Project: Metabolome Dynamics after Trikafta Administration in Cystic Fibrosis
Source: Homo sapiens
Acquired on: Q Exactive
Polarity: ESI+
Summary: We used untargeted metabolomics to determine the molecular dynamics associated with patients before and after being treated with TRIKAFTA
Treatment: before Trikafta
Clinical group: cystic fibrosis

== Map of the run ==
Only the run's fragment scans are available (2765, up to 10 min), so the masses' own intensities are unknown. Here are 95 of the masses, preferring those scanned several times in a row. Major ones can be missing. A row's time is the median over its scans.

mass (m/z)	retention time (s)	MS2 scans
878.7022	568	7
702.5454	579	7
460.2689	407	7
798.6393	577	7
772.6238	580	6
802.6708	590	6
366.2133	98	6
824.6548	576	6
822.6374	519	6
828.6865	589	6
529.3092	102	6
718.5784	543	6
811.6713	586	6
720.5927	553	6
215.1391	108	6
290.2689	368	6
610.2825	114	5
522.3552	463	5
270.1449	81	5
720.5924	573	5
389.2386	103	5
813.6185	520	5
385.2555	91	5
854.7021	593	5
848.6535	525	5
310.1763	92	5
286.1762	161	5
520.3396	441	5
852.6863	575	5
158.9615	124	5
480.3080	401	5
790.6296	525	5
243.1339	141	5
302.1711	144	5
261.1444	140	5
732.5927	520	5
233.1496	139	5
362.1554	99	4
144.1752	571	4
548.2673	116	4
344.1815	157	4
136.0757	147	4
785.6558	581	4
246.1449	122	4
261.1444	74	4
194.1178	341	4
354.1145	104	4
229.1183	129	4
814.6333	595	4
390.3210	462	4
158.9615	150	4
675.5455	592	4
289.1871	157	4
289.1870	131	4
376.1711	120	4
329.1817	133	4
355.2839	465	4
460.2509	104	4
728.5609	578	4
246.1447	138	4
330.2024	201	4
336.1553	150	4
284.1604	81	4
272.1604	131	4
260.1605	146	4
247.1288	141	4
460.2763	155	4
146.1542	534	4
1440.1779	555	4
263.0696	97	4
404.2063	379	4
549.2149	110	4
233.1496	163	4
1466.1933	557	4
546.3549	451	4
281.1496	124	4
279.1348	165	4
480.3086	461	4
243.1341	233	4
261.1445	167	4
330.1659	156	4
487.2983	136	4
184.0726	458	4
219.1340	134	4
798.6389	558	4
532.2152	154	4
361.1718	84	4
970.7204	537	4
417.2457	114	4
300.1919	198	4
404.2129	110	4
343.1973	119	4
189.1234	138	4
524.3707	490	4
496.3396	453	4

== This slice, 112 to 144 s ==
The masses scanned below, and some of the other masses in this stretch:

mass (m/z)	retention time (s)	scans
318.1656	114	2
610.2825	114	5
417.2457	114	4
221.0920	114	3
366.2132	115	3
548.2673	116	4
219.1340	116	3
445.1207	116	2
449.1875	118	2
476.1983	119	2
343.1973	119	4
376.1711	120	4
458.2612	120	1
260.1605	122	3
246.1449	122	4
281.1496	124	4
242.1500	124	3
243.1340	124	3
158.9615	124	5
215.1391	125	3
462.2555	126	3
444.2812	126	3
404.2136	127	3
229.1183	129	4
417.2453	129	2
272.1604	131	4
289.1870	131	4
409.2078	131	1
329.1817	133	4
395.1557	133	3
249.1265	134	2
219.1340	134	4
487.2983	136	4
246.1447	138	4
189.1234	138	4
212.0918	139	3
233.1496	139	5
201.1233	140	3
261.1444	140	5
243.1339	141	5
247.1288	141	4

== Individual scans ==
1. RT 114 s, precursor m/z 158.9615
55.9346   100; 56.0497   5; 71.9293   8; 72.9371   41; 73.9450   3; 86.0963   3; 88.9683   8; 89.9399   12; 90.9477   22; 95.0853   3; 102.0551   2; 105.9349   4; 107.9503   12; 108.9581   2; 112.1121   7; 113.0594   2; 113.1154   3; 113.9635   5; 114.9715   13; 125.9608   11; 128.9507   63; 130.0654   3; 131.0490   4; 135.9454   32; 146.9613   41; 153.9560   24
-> Reads as salt cluster ion.

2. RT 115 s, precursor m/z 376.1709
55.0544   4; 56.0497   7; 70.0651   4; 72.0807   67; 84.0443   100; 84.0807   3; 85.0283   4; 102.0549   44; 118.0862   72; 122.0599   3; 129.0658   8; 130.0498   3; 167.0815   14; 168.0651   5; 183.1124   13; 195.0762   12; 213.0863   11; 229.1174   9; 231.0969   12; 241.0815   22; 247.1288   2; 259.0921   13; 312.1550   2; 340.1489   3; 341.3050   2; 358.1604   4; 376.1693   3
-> [M+H]+ of C15H25N3O8; a weak lead is Glu-Glu-Val, CC(C)C(NC(=O)C(CCC(=O)O)NC(=O)C(N)CCC(=O)O)C(=O)O or something close to it.
Peak formulas, by exact mass:
376.1693 precursor
358.1604 C15H24N3O7+
259.0921 C10H15N2O6+
241.0815 C10H13N2O5+
231.0969 C9H15N2O5+
229.1174 C10H17N2O4+
213.0863 C9H13N2O4+
195.0762 C9H11N2O3+
183.1124 C9H15N2O2+
168.0651 C8H10NO3+
167.0815 C8H11N2O2+
129.0658 C5H9N2O2+
118.0862 C5H12NO2+
102.0549 C4H8NO2+
84.0443 C4H6NO+
72.0807 C4H10N+
70.0651 C4H8N+
56.0497 C3H6N+
55.0544 C4H7+

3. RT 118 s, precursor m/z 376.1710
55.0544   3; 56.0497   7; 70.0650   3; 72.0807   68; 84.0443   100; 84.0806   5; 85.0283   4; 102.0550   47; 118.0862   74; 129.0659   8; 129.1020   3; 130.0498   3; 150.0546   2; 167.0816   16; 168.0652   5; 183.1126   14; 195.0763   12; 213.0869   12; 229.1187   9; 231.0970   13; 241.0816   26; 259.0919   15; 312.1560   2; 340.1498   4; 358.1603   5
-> [M+H]+ of C15H25N3O8; a weak lead is Glu-Glu-Val, CC(C)C(NC(=O)C(CCC(=O)O)NC(=O)C(N)CCC(=O)O)C(=O)O or something close to it.
Peak formulas, by exact mass:
358.1603 C15H24N3O7+
340.1498 C15H22N3O6+
259.0919 C10H15N2O6+
241.0816 C10H13N2O5+
231.0970 C9H15N2O5+
229.1187 C10H17N2O4+
213.0869 C9H13N2O4+
195.0763 C9H11N2O3+
183.1126 C9H15N2O2+
168.0652 C8H10NO3+
167.0816 C8H11N2O2+
129.0659 C5H9N2O2+
118.0862 C5H12NO2+
102.0550 C4H8NO2+
85.0283 C4H5O2+
84.0806 C5H10N+
84.0443 C4H6NO+
72.0807 C4H10N+
56.0497 C3H6N+

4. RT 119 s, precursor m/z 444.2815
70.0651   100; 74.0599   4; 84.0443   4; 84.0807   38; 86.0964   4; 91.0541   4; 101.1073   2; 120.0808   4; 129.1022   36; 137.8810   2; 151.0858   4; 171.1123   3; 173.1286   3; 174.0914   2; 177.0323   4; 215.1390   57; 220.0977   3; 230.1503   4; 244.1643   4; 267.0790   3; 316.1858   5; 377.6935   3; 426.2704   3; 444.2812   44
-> Likely formula C20H37N5O6 ([M+H]+, ion C20H38N5O6+).
Peak formulas, by exact mass:
444.2812 precursor
316.1858 C14H26N3O5+
230.1503 C10H20N3O3+
215.1390 C10H19N2O3+
129.1022 C6H13N2O+
120.0808 C8H10N+
86.0964 C5H12N+
84.0807 C5H10N+
84.0443 C4H6NO+
74.0599 C3H8NO+
70.0651 C4H8N+
Candidates for C20H37N5O6 [M+H]+, with the chance of each:
CC(C)C(NC(=O)C1CCCN1C(=O)C(NC(=O)C(N)CCCCN)C(C)O)C(=O)O (in silico): 17%
not listed: 83%

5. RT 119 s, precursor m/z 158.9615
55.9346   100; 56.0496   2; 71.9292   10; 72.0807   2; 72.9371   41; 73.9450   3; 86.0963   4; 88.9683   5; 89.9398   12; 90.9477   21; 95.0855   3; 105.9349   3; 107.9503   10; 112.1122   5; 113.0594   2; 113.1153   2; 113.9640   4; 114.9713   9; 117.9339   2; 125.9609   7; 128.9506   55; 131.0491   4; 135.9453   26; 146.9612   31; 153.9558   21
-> Reads as salt cluster ion.

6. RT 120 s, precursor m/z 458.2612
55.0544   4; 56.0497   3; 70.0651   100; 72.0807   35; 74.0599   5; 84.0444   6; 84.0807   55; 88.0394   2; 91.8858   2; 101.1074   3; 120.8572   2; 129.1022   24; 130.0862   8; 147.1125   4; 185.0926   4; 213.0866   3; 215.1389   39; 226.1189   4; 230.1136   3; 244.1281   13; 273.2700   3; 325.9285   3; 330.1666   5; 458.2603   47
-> Best ion formula, uncertain: C20H36N5O7+. This ion alone may not settle the call.
Peak formulas, by exact mass:
458.2603 precursor
330.1666 C14H24N3O6+
244.1281 C10H18N3O4+
226.1189 C10H16N3O3+
215.1389 C10H19N2O3+
147.1125 C6H15N2O2+
130.0862 C6H12NO2+
129.1022 C6H13N2O+
84.0807 C5H10N+
84.0444 C4H6NO+
74.0599 C3H8NO+
72.0807 C4H10N+
70.0651 C4H8N+

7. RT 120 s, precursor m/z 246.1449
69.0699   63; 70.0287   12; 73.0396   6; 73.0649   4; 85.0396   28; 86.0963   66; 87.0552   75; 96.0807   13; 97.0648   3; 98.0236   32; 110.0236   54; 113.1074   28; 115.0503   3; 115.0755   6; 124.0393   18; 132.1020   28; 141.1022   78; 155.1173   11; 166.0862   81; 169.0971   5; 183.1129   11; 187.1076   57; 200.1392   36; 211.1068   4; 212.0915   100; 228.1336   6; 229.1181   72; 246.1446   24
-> Likely formula C10H19N3O4 ([M+H]+, ion C10H20N3O4+).
Peak formulas, by exact mass:
246.1446 precursor
229.1181 C10H17N2O4+
228.1336 C10H18N3O3+
200.1392 C9H18N3O2+
187.1076 C8H15N2O3+
183.1129 C9H15N2O2+
169.0971 C8H13N2O2+
166.0862 C9H12NO2+
155.1173 C8H15N2O+
141.1022 C7H13N2O+
132.1020 C6H14NO2+
124.0393 C6H6NO2+
115.0755 C6H11O2+
113.1074 C6H13N2+
110.0236 C5H4NO2+
98.0236 C4H4NO2+
96.0807 C6H10N+
87.0552 C3H7N2O+
86.0963 C5H12N+
85.0396 C3H5N2O+
73.0396 C2H5N2O+
70.0287 C3H4NO+
69.0699 C5H9+
Candidates for C10H19N3O4 [M+H]+, with the chance of each:
Asparaginyl-Isoleucine, CCC(C)C(NC(=O)C(N)CC(N)=O)C(=O)O: 18%
Asn-Leu, CC(C)CC(NC(=O)C(N)CC(N)=O)C(=O)O: 4%
not listed: 78%

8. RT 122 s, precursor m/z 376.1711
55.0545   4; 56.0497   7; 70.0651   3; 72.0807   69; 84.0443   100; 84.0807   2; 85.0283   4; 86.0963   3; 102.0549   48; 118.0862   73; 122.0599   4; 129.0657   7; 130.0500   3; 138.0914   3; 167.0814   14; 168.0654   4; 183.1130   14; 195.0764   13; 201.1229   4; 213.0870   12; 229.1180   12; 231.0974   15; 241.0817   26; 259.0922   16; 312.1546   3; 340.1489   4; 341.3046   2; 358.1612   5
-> [M+H]+ of C15H25N3O8; a weak lead is Glu-Glu-Val, CC(C)C(NC(=O)C(CCC(=O)O)NC(=O)C(N)CCC(=O)O)C(=O)O or something close to it. Likely class: Polypeptides.
Peak formulas, by exact mass:
358.1612 C15H24N3O7+
259.0922 C10H15N2O6+
241.0817 C10H13N2O5+
231.0974 C9H15N2O5+
229.1180 C10H17N2O4+
213.0870 C9H13N2O4+
201.1229 C9H17N2O3+
195.0764 C9H11N2O3+
183.1130 C9H15N2O2+
167.0814 C8H11N2O2+
129.0657 C5H9N2O2+
118.0862 C5H12NO2+
102.0549 C4H8NO2+
85.0283 C4H5O2+
84.0443 C4H6NO+
72.0807 C4H10N+
56.0497 C3H6N+
55.0545 C4H7+

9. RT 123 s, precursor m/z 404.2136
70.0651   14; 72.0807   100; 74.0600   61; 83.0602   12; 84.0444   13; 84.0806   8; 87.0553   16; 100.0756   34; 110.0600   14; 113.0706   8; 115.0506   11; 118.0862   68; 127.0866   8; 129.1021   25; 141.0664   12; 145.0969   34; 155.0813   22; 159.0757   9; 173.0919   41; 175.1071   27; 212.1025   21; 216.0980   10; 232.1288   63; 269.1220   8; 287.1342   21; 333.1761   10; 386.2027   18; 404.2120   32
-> Likely formula C16H29N5O7 ([M+H]+, ion C16H30N5O7+). A better scan would help confirm this.
Peak formulas, by exact mass:
404.2120 precursor
386.2027 C16H28N5O6+
333.1761 C13H25N4O6+
287.1342 C11H19N4O5+
232.1288 C9H18N3O4+
216.0980 C8H14N3O4+
212.1025 C9H14N3O3+
175.1071 C7H15N2O3+
173.0919 C7H13N2O3+
159.0757 C6H11N2O3+
155.0813 C7H11N2O2+
145.0969 C6H13N2O2+
141.0664 C6H9N2O2+
129.1021 C6H13N2O+
127.0866 C6H11N2O+
118.0862 C5H12NO2+
115.0506 C4H7N2O2+
113.0706 C5H9N2O+
110.0600 C6H8NO+
100.0756 C5H10NO+
87.0553 C3H7N2O+
84.0806 C5H10N+
84.0444 C4H6NO+
83.0602 C4H7N2+
74.0600 C3H8NO+
72.0807 C4H10N+
70.0651 C4H8N+
Candidates for C16H29N5O7 [M+H]+, with the chance of each:
CC(C)C(NC(=O)C(N)CCC(=O)O)C(=O)NC(CCCNC(N)=O)C(=O)O: 15%
not listed: 85%

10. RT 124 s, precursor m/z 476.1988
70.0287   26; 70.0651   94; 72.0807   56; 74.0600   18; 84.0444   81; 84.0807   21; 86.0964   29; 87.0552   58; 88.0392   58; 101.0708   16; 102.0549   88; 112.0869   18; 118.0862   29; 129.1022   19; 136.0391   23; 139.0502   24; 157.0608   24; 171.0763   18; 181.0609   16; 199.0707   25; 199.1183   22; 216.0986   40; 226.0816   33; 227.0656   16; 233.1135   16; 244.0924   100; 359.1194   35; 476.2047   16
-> Likely formula C18H29N5O10 ([M+H]+, ion C18H30N5O10+).
Peak formulas, by exact mass:
359.1194 C13H19N4O8+
244.0924 C9H14N3O5+
233.1135 C9H17N2O5+
227.0656 C9H11N2O5+
226.0816 C9H12N3O4+
216.0986 C8H14N3O4+
199.1183 C8H15N4O2+
199.0707 C8H11N2O4+
181.0609 C8H9N2O3+
171.0763 C7H11N2O3+
157.0608 C6H9N2O3+
139.0502 C6H7N2O2+
136.0391 C7H6NO2+
129.1022 C6H13N2O+
118.0862 C5H12NO2+
112.0869 C5H10N3+
102.0549 C4H8NO2+
101.0708 C4H9N2O+
88.0392 C3H6NO2+
87.0552 C3H7N2O+
86.0964 C5H12N+
84.0807 C5H10N+
84.0444 C4H6NO+
74.0600 C3H8NO+
72.0807 C4H10N+
70.0651 C4H8N+
70.0287 C3H4NO+
Candidates for C18H29N5O10 [M+H]+, with the chance of each:
CC(C)C(NC(=O)C(CC(=O)O)NC(=O)C(CCC(=O)O)NC(=O)C(N)CC(N)=O)C(=O)O (in silico): 15%
not listed: 85%

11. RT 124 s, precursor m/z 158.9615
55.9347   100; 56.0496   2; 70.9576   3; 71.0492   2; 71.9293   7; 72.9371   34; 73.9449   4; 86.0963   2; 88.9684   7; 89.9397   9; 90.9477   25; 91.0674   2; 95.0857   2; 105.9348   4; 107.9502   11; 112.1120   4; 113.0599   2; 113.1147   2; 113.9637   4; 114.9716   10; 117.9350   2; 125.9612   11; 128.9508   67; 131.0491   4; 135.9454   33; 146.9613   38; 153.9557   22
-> Reads as salt cluster ion.

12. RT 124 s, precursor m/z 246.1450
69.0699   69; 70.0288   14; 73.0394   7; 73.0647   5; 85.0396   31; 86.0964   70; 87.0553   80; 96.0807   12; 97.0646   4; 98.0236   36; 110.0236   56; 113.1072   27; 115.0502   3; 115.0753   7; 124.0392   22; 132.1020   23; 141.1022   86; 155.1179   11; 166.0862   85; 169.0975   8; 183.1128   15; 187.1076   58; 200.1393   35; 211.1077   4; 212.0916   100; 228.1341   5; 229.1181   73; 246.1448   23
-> Likely formula C10H19N3O4 ([M+H]+, ion C10H20N3O4+).
Peak formulas, by exact mass:
246.1448 precursor
229.1181 C10H17N2O4+
228.1341 C10H18N3O3+
200.1393 C9H18N3O2+
187.1076 C8H15N2O3+
183.1128 C9H15N2O2+
169.0975 C8H13N2O2+
166.0862 C9H12NO2+
155.1179 C8H15N2O+
141.1022 C7H13N2O+
132.1020 C6H14NO2+
124.0392 C6H6NO2+
115.0753 C6H11O2+
113.1072 C6H13N2+
110.0236 C5H4NO2+
98.0236 C4H4NO2+
96.0807 C6H10N+
87.0553 C3H7N2O+
86.0964 C5H12N+
85.0396 C3H5N2O+
73.0647 C4H9O+
73.0394 C2H5N2O+
70.0288 C3H4NO+
69.0699 C5H9+
Candidates for C10H19N3O4 [M+H]+, with the chance of each:
Asparaginyl-Isoleucine, CCC(C)C(NC(=O)C(N)CC(N)=O)C(=O)O: 18%
Asn-Leu, CC(C)CC(NC(=O)C(N)CC(N)=O)C(=O)O: 4%
not listed: 78%

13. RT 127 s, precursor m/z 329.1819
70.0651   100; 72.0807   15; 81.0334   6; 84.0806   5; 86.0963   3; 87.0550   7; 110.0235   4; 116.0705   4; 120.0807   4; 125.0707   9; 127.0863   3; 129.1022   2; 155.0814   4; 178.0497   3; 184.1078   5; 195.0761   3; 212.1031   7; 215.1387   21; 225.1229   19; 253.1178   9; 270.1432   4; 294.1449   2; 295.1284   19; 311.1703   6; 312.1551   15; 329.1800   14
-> Likely Asn-Pro-Val, CC(C)C(NC(=O)C1CCCN1C(=O)C(N)CC(N)=O)C(=O)O or a close isomer (C14H24N4O5, [M+H]+).
Peak formulas, by exact mass:
329.1800 precursor
312.1551 C14H22N3O5+
311.1703 C14H23N4O4+
253.1178 C12H17N2O4+
225.1229 C11H17N2O3+
215.1387 C10H19N2O3+
212.1031 C9H14N3O3+
184.1078 C8H14N3O2+
125.0707 C6H9N2O+
120.0807 C8H10N+
116.0705 C5H10NO2+
110.0235 C5H4NO2+
87.0550 C3H7N2O+
84.0806 C5H10N+
81.0334 C5H5O+
72.0807 C4H10N+
70.0651 C4H8N+

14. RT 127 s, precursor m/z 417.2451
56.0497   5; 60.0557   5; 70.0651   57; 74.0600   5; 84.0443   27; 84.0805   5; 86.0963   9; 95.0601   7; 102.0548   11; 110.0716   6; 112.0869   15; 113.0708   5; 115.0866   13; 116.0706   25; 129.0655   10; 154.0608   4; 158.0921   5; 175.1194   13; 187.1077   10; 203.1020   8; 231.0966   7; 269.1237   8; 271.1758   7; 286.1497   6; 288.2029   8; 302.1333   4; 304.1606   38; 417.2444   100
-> [M+H]+ of C17H32N6O6; a weak lead is Glu-Arg-Leu, CC(C)CC(NC(=O)C(CCCN=C(N)N)NC(=O)C(N)CCC(=O)O)C(=O)O or something close to it. Likely class: Polypeptides.
Peak formulas, by exact mass:
417.2444 precursor
304.1606 C11H22N5O5+
288.2029 C12H26N5O3+
286.1497 C11H20N5O4+
271.1758 C12H23N4O3+
269.1237 C11H17N4O4+
231.0966 C9H15N2O5+
203.1020 C8H15N2O4+
187.1077 C8H15N2O3+
175.1194 C6H15N4O2+
158.0921 C6H12N3O2+
154.0608 C6H8N3O2+
129.0655 C5H9N2O2+
116.0706 C5H10NO2+
115.0866 C5H11N2O+
113.0708 C5H9N2O+
112.0869 C5H10N3+
110.0716 C5H8N3+
102.0548 C4H8NO2+
95.0601 C5H7N2+
86.0963 C5H12N+
84.0805 C5H10N+
84.0443 C4H6NO+
74.0600 C3H8NO+
70.0651 C4H8N+
56.0497 C3H6N+

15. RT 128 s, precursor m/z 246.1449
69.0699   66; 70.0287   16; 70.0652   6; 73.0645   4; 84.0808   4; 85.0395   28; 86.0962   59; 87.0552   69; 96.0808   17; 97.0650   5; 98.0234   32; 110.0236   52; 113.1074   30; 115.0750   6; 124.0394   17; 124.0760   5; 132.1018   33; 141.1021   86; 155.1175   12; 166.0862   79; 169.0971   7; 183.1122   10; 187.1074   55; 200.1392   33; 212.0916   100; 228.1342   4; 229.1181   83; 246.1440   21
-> Likely formula C10H19N3O4 ([M+H]+, ion C10H20N3O4+).
Peak formulas, by exact mass:
246.1440 precursor
229.1181 C10H17N2O4+
200.1392 C9H18N3O2+
187.1074 C8H15N2O3+
183.1122 C9H15N2O2+
169.0971 C8H13N2O2+
166.0862 C9H12NO2+
155.1175 C8H15N2O+
141.1021 C7H13N2O+
132.1018 C6H14NO2+
124.0760 C7H10NO+
124.0394 C6H6NO2+
115.0750 C6H11O2+
113.1074 C6H13N2+
110.0236 C5H4NO2+
98.0234 C4H4NO2+
97.0650 C6H9O+
96.0808 C6H10N+
87.0552 C3H7N2O+
86.0962 C5H12N+
85.0395 C3H5N2O+
70.0652 C4H8N+
70.0287 C3H4NO+
69.0699 C5H9+
Candidates for C10H19N3O4 [M+H]+, with the chance of each:
Asparaginyl-Isoleucine, CCC(C)C(NC(=O)C(N)CC(N)=O)C(=O)O: 18%
Asn-Leu, CC(C)CC(NC(=O)C(N)CC(N)=O)C(=O)O: 4%
not listed: 78%

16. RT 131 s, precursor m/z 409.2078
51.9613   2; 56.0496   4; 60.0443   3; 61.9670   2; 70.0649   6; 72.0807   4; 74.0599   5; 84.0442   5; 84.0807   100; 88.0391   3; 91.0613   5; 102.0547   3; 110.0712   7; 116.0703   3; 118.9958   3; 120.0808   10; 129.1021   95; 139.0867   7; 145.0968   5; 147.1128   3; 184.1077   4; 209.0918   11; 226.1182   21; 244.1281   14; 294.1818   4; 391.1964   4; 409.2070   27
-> [M+H]+ of C19H28N4O6; a weak lead is Asp-Lys-Phe, NCCCCC(NC(=O)C(N)CC(=O)O)C(=O)NC(Cc1ccccc1)C(=O)O or something close to it. Likely class: Polypeptides.
Peak formulas, by exact mass:
409.2070 precursor
391.1964 C19H27N4O5+
244.1281 C10H18N3O4+
226.1182 C10H16N3O3+
209.0918 C10H13N2O3+
184.1077 C8H14N3O2+
145.0968 C6H13N2O2+
139.0867 C7H11N2O+
129.1021 C6H13N2O+
120.0808 C8H10N+
110.0712 C5H8N3+
84.0807 C5H10N+
84.0442 C4H6NO+
74.0599 C3H8NO+
70.0649 C4H8N+

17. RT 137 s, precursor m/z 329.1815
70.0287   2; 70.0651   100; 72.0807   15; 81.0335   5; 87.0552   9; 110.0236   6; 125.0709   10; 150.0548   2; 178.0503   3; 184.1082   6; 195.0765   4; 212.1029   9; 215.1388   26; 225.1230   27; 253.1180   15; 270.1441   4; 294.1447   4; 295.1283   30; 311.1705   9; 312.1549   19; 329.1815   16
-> Likely Asn-Pro-Val, CC(C)C(NC(=O)C1CCCN1C(=O)C(N)CC(N)=O)C(=O)O or a close isomer (C14H24N4O5, [M+H]+).
Peak formulas, by exact mass:
329.1815 precursor
312.1549 C14H22N3O5+
311.1705 C14H23N4O4+
253.1180 C12H17N2O4+
225.1230 C11H17N2O3+
215.1388 C10H19N2O3+
212.1029 C9H14N3O3+
184.1082 C8H14N3O2+
125.0709 C6H9N2O+
110.0236 C5H4NO2+
87.0552 C3H7N2O+
81.0335 C5H5O+
72.0807 C4H10N+
70.0651 C4H8N+

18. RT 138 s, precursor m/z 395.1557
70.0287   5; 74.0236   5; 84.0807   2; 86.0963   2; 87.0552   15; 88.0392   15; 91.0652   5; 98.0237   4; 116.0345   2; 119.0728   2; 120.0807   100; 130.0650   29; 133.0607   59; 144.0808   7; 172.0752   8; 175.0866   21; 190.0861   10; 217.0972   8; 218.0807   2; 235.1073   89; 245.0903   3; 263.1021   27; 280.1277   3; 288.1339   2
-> Likely Asp-Phe-Asn, NC(=O)CC(NC(=O)C(Cc1ccccc1)NC(=O)C(N)CC(=O)O)C(=O)O or a close isomer (C17H22N4O7, [M+H]+).
Peak formulas, by exact mass:
263.1021 C13H15N2O4+
235.1073 C12H15N2O3+
217.0972 C12H13N2O2+
190.0861 C11H12NO2+
175.0866 C10H11N2O+
172.0752 C11H10NO+
144.0808 C10H10N+
133.0607 C4H9N2O3+
130.0650 C9H8N+
120.0807 C8H10N+
88.0392 C3H6NO2+
87.0552 C3H7N2O+
74.0236 C2H4NO2+
70.0287 C3H4NO+

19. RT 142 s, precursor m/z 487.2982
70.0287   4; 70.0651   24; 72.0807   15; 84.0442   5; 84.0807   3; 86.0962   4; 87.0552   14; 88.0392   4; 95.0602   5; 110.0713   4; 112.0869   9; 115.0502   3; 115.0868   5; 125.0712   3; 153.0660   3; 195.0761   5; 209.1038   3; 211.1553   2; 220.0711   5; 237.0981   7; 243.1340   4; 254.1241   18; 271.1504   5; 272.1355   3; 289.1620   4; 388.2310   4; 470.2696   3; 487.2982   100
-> Likely formula C20H38N8O6 ([M+H]+, ion C20H39N8O6+). Likely class: Polypeptides.
Peak formulas, by exact mass:
487.2982 precursor
388.2310 C15H30N7O5+
289.1620 C10H21N6O4+
272.1355 C10H18N5O4+
271.1504 C10H19N6O3+
254.1241 C10H16N5O3+
243.1340 C11H19N2O4+
237.0981 C10H13N4O3+
220.0711 C10H10N3O3+
211.1553 C10H19N4O+
209.1038 C9H13N4O2+
195.0761 C9H11N2O3+
153.0660 C7H9N2O2+
125.0712 C6H9N2O+
115.0868 C5H11N2O+
115.0502 C4H7N2O2+
112.0869 C5H10N3+
110.0713 C5H8N3+
95.0602 C5H7N2+
88.0392 C3H6NO2+
87.0552 C3H7N2O+
86.0962 C5H12N+
84.0807 C5H10N+
84.0442 C4H6NO+
72.0807 C4H10N+
70.0651 C4H8N+
70.0287 C3H4NO+
Candidates for C20H38N8O6 [M+H]+, with the chance of each:
CC(C)C(NC(=O)C(NC(=O)C(CCCNC(=N)N)NC(=O)C(N)CC(N)=O)C(C)C)C(=O)O (in silico): 17%
not listed: 83%

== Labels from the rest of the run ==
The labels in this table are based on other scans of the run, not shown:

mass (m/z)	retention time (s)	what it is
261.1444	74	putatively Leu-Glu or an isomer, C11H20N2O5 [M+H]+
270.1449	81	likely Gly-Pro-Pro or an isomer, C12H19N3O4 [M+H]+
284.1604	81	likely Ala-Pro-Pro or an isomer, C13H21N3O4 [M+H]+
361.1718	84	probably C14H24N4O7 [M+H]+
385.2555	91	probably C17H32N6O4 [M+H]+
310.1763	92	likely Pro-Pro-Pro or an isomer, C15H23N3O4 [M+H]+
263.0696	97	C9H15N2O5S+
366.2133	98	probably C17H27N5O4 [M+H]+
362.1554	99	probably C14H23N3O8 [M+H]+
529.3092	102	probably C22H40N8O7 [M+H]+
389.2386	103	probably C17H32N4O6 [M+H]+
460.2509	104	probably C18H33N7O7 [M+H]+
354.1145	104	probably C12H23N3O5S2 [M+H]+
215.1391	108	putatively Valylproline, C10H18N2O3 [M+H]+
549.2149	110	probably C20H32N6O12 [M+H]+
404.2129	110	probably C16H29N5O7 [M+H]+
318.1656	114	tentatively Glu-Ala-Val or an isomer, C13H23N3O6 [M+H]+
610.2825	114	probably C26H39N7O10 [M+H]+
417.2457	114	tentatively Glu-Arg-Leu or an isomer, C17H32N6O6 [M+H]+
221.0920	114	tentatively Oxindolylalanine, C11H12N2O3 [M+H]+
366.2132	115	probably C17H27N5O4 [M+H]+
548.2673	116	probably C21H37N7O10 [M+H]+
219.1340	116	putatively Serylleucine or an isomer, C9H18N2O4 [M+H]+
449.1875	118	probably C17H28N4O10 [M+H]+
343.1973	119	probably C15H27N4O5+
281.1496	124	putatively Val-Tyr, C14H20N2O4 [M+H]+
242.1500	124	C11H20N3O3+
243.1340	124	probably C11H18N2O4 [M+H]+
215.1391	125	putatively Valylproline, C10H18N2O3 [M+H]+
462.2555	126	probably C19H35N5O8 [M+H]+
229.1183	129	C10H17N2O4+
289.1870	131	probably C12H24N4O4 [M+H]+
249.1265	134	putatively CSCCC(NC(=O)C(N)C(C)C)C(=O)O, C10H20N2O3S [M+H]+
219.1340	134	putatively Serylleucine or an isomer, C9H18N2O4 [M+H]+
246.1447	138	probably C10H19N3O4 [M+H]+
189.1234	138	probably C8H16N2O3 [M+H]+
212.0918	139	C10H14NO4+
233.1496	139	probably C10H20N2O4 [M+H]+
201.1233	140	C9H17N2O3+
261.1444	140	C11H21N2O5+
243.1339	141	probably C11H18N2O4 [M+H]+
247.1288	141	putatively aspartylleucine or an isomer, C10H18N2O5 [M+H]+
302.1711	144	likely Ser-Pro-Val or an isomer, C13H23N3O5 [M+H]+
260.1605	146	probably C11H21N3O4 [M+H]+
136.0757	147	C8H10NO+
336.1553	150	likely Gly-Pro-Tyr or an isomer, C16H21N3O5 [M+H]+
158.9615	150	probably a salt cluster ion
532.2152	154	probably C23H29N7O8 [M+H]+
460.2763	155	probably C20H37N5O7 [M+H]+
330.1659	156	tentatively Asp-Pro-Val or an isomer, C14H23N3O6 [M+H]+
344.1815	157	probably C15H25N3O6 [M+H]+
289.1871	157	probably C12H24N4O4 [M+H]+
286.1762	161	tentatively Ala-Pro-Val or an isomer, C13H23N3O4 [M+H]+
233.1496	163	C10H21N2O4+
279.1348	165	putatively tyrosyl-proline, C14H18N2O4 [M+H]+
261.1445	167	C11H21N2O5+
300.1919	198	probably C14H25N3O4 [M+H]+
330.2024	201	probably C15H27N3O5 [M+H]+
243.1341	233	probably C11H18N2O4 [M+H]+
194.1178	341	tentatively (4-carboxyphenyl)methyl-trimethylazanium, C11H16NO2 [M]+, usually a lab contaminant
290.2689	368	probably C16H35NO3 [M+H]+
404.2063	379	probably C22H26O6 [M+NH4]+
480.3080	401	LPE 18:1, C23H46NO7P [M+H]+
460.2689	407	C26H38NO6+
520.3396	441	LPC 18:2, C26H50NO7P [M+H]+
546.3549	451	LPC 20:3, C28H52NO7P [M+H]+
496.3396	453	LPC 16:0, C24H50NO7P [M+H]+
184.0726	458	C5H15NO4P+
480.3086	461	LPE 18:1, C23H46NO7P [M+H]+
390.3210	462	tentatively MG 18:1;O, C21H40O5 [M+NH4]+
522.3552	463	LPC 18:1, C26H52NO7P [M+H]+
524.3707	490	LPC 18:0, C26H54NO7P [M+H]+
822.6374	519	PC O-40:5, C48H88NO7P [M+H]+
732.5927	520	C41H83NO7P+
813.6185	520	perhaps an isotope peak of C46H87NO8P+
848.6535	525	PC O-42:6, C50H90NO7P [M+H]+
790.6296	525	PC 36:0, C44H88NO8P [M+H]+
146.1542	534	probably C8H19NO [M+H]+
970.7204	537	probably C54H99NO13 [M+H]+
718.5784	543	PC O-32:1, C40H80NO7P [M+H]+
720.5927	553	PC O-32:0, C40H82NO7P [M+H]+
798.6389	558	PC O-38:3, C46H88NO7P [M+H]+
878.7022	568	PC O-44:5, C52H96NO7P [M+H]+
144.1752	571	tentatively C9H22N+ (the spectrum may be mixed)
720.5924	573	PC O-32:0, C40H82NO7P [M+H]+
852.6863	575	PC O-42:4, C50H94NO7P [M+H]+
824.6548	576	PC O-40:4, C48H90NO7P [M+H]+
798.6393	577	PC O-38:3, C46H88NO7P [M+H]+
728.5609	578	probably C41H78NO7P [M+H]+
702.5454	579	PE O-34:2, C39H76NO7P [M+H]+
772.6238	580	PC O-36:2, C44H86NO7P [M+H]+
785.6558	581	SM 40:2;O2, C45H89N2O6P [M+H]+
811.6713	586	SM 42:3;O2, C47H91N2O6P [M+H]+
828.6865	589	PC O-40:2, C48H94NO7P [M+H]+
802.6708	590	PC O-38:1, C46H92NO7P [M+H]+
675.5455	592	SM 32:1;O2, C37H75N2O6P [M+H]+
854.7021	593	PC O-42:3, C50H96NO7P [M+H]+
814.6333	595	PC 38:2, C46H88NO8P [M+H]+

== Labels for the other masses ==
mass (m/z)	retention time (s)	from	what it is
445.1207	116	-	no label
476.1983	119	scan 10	probably C18H29N5O10 [M+H]+
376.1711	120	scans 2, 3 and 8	tentatively Glu-Glu-Val or an isomer, C15H25N3O8 [M+H]+
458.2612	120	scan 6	tentatively C20H36N5O7+
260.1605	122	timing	probably [M+NH4]+ of the molecule that gives 243.1340 (C11H18N2O4)
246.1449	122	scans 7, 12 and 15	probably C10H19N3O4 [M+H]+
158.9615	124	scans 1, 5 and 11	probably a salt cluster ion
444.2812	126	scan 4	probably C20H37N5O6 [M+H]+
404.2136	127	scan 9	probably C16H29N5O7 [M+H]+
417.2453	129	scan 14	tentatively Glu-Arg-Leu or an isomer, C17H32N6O6 [M+H]+
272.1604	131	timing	probably [M+H-NH3]+ of the molecule that gives 289.1870 (C12H24N4O4)
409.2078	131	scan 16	tentatively Asp-Lys-Phe or an isomer, C19H28N4O6 [M+H]+
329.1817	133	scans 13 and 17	likely Asn-Pro-Val or an isomer, C14H24N4O5 [M+H]+
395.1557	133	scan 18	likely Asp-Phe-Asn or an isomer, C17H22N4O7 [M+H]+
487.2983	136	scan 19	probably C20H38N8O6 [M+H]+
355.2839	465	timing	probably [M+H-H2O]+ of the molecule that gives 390.3210 (tentatively MG 18:1;O)
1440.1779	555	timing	probably [2M+H]+ of the molecule that gives 720.5927 (PC O-32:0)
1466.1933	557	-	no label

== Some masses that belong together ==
- At 124 s, 2 masses probably come from one molecule, C11H18N2O4: 243.1340 [M+H]+ and 260.1605 [M+NH4]+.
- At 131 s, 2 masses probably come from one molecule, C12H24N4O4: 289.1870 [M+H]+ and 272.1604 [M+H-NH3]+.
- At 462 s, 2 masses probably come from one molecule, tentatively MG 18:1;O (C21H40O5): 390.3210 [M+NH4]+ and 355.2839 [M+H-H2O]+.
- At 553 s, 2 masses probably come from one molecule, PC O-32:0 (C40H82NO7P): 720.5927 [M+H]+ and 1440.1779 [2M+H]+.